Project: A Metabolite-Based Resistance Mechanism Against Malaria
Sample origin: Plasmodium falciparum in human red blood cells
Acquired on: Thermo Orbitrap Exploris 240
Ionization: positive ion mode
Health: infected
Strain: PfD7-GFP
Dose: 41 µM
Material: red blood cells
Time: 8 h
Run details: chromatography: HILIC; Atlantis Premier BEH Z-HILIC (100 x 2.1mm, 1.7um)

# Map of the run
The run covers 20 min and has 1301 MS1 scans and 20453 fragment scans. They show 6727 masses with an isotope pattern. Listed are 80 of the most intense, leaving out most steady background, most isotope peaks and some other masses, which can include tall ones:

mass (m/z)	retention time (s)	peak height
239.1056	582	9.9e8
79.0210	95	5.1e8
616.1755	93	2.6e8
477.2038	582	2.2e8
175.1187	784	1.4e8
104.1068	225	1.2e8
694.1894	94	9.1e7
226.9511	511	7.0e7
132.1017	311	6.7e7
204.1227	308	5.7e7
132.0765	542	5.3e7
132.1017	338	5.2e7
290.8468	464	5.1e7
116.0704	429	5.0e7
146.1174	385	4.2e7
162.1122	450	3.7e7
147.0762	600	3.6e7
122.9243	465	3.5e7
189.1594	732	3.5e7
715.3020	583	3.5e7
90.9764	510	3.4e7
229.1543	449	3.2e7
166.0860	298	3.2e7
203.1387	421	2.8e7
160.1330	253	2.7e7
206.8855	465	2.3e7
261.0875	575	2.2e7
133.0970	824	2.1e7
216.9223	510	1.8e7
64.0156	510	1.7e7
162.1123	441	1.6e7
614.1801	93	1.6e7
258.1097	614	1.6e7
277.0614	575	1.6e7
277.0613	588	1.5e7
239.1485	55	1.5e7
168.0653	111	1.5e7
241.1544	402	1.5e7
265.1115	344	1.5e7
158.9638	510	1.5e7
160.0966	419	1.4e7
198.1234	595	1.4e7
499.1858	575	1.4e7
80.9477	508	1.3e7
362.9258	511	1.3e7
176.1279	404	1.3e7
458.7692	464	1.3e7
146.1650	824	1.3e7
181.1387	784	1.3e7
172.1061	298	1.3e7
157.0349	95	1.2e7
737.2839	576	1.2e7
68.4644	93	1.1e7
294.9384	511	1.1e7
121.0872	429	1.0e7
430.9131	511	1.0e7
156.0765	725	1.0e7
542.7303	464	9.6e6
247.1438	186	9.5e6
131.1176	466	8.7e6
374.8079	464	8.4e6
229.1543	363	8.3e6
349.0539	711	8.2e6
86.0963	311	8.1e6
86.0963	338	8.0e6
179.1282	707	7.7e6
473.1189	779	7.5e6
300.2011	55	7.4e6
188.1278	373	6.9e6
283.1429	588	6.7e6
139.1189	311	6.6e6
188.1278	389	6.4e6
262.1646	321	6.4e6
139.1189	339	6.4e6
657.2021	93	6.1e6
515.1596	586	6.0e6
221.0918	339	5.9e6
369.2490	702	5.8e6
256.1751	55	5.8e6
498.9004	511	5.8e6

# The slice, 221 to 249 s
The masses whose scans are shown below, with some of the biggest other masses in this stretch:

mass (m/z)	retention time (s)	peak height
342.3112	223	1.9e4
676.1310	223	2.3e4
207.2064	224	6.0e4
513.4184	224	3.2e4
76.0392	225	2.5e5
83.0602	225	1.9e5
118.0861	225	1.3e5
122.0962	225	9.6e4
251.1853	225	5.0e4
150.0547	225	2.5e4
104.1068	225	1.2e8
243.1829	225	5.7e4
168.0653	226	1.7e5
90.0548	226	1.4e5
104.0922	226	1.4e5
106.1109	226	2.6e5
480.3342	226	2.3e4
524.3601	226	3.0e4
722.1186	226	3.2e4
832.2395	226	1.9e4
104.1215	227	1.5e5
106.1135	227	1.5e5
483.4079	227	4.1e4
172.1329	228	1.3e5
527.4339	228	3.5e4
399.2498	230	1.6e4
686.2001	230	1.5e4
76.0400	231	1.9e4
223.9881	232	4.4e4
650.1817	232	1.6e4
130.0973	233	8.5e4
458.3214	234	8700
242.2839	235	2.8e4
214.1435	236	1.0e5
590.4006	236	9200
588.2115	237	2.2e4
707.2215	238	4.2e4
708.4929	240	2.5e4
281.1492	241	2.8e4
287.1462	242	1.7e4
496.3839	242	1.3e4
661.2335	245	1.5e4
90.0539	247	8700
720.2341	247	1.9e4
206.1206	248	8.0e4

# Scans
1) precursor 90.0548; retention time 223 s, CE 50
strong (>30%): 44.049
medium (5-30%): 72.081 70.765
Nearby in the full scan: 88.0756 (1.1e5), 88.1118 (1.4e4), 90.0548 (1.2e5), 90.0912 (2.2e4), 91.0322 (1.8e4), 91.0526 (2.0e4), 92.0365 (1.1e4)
Tentatively Alanine, CC(N)C(=O)O (C3H7NO2, [M+H]+). Class: Carboxylic acids and derivatives.
Assigned peaks: 44.049 C2H6N+ (CH2O2 lost)
Possible structures for C3H7NO2 [M+H]+ (probability): Alanine, CC(N)C(=O)O, p=51% | Sarcosine, CNCC(=O)O, p=13% | other, p=36%

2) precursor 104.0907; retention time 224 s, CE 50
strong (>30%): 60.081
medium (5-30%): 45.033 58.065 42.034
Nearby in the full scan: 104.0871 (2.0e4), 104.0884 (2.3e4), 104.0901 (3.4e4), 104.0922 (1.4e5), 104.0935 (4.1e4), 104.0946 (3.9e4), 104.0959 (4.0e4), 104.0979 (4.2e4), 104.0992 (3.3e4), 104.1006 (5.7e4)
No formula scored well. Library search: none. The spectrum may be mixed.

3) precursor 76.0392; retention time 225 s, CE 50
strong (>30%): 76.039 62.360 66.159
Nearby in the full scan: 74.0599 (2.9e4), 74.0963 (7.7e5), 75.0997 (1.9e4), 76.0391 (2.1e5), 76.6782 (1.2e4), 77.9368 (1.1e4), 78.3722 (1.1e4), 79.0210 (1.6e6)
Tentative composition C2H6NO2+. This scan alone may not settle the call.

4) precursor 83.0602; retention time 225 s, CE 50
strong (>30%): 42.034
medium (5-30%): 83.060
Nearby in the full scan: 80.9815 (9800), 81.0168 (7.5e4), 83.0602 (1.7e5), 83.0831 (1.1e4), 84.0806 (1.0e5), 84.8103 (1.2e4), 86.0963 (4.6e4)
Composition C4H7N2+; not identified further. This scan alone may not settle the call.
Assigned peaks: 42.034 C2H4N+ (C2H3N lost) | 83.060 C4H7N2+ precursor

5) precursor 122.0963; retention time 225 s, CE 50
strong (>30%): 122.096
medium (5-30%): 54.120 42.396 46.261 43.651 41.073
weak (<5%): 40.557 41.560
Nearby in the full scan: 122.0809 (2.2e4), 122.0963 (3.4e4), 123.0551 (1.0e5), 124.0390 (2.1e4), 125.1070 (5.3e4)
Composition C8H12N+; not identified further. This scan alone may not settle the call.

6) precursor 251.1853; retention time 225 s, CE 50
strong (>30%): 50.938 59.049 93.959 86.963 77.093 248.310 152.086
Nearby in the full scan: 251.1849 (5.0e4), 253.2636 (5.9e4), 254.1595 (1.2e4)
Tentative composition C12H27O5+. This scan alone may not settle the call. Much of the strong signal is not assigned to this ion.

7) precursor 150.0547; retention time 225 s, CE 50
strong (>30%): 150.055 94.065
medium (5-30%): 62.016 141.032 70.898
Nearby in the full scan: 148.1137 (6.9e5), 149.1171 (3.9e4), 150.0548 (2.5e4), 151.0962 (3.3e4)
C8H8NO2+; most likely C8H7NO2 as [M+H]+. No structure assigned.
Assigned peaks: 94.065 C6H8N+ (C2O2 lost) | 150.055 C8H8NO2+ precursor
Possible structures for C8H7NO2 [M+H]+ (probability): 1,3-bis(ethenyl)pyrrole-2,5-dione, C=CC1=CC(=O)N(C=C)C1=O, p=15% | 1H-azonine-2,3-dione, O=C1C=CC=CC=CNC1=O, p=9% | 6-methyl-3H-furo[3,2-b]pyridin-2-one, Cc1cnc2c(c1)OC(=O)C2, p=6% | other, p=70%

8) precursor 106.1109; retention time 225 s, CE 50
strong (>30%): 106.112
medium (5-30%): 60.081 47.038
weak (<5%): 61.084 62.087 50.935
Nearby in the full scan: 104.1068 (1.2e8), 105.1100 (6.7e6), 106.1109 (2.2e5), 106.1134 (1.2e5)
Neutral losses: C3H9N to 47.038. No formula scored well. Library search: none.

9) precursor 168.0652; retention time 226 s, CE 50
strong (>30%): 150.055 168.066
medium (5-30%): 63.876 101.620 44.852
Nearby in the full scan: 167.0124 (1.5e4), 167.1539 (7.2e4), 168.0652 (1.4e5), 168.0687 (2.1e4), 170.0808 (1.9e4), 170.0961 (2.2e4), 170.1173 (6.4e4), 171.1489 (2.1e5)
C8H10NO3+; most likely C8H9NO3 as [M+H]+. No structure assigned. This scan alone may not settle the call.
Assigned peaks: 150.055 C8H8NO2+ (H2O lost) | 168.066 C8H10NO3+ precursor
Possible structures for C8H9NO3 [M+H]+ (probability): Pyridoxal, Cc1ncc(CO)c(C=O)c1O, p=27% | other, p=73%

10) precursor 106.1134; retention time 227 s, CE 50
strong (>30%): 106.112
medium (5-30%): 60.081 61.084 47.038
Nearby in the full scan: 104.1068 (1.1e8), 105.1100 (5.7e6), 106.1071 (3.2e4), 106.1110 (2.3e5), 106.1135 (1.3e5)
Composition C5H14NO+; not identified further. The selected precursor is its M+2 isotope peak.

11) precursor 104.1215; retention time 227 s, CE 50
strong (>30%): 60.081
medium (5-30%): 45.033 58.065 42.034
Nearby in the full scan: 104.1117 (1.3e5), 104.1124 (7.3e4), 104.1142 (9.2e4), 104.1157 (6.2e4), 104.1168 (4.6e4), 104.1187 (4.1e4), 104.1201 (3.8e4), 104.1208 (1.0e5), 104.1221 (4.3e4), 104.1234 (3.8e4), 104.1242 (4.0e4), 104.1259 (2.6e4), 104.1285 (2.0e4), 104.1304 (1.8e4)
No formula scored well. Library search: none. The spectrum may be mixed.

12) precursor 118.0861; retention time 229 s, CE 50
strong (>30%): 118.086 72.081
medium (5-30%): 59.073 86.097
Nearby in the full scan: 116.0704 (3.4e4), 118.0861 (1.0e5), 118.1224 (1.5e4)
Composition C5H12NO2+; not identified further. Class: Carboxylic acids and derivatives.
Assigned peaks: 72.081 C4H10N+ (CH2O2 lost) | 118.086 C5H12NO2+ precursor

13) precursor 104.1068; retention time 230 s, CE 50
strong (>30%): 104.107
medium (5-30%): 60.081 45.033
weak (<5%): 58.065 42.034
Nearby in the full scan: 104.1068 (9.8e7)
Composition C5H14NO+; not identified further. Class: Organonitrogen compounds.
Assigned peaks: 42.034 C2H4N+ | 45.033 C2H5O+ (C3H9N lost) | 58.065 C3H8N+ (C2H6O lost) | 60.081 C3H10N+ (C2H4O lost) | 104.107 C5H14NO+ precursor

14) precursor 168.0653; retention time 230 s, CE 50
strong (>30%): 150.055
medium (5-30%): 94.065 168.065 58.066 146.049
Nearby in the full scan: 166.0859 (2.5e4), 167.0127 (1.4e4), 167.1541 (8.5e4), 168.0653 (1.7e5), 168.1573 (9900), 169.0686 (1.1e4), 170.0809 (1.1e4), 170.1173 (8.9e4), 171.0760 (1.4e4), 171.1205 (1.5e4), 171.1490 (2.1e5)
C8H10NO3+; most likely C8H9NO3 as [M+H]+. No structure assigned.
Assigned peaks: 94.065 C6H8N+ (C2H2O3 lost) | 150.055 C8H8NO2+ (H2O lost) | 168.065 C8H10NO3+ precursor
Possible structures for C8H9NO3 [M+H]+ (probability): 2-Amino-3-methoxybenzoic acid, COc1cccc(C(=O)O)c1N, p=37% | other, p=63%

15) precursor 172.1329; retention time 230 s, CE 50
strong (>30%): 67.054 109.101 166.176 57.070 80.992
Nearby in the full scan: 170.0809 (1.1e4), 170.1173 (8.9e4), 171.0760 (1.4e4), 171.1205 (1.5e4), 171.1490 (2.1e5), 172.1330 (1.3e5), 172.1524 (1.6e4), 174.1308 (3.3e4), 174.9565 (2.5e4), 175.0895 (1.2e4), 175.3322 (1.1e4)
Composition C9H18NO2+; not identified further.
Assigned peaks: 57.070 C4H9+ | 67.054 C5H7+ | 109.101 C8H13+ (CH5NO2 lost)

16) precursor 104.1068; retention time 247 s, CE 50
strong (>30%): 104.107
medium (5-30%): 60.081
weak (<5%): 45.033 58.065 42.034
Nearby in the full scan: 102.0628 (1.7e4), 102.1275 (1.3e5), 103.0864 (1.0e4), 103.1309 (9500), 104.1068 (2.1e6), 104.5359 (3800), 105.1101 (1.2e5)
Best structure, with high confidence: Choline, C[N+](C)(C)CCO (C5H14NO, [M]+). Class: Organonitrogen compounds.
Assigned peaks: 42.034 C2H4N+ | 45.033 C2H5O+ (C3H9N lost) | 58.065 C3H8N+ dimethyliminium | 60.081 C3H10N+ protonated trimethylamine | 104.107 C5H14NO+ precursor
Possible structures for C5H14NO [M]+ (probability): Choline, C[N+](C)(C)CCO, p=95% | other, p=5%

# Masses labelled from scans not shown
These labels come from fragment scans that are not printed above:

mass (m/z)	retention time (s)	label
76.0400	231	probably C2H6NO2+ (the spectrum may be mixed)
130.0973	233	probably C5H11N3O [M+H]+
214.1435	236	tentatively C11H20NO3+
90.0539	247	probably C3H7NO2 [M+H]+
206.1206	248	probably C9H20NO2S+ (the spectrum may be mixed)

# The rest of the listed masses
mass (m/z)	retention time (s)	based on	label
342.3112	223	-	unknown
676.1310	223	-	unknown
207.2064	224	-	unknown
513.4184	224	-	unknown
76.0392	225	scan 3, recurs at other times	tentatively C2H6NO2+ (perhaps background, or a peak's tail)
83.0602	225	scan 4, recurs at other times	probably C4H7N2+ (perhaps background, or a peak's tail)
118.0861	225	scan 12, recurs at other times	C5H12NO2+ (perhaps background, or a peak's tail)
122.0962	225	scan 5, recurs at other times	probably C8H12N+ (perhaps background, or a peak's tail)
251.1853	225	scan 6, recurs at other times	tentatively C12H27O5+ (the spectrum may be mixed) (perhaps background, or a peak's tail)
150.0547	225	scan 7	probably C8H7NO2 [M+H]+
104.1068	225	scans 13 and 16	Choline, C5H14NO [M]+
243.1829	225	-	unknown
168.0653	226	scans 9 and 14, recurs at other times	probably C8H9NO3 [M+H]+ (perhaps background, or a peak's tail)
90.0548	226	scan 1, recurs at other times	tentatively Alanine, C3H7NO2 [M+H]+ (perhaps background, or a peak's tail)
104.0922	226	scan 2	unknown
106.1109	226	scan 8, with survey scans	probably an isotope peak of 104.1068
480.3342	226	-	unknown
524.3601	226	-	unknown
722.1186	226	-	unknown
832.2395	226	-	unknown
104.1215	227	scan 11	unknown
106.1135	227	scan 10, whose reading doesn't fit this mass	unknown
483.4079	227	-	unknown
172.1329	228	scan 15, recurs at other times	C9H18NO2+ (perhaps background, or a peak's tail)
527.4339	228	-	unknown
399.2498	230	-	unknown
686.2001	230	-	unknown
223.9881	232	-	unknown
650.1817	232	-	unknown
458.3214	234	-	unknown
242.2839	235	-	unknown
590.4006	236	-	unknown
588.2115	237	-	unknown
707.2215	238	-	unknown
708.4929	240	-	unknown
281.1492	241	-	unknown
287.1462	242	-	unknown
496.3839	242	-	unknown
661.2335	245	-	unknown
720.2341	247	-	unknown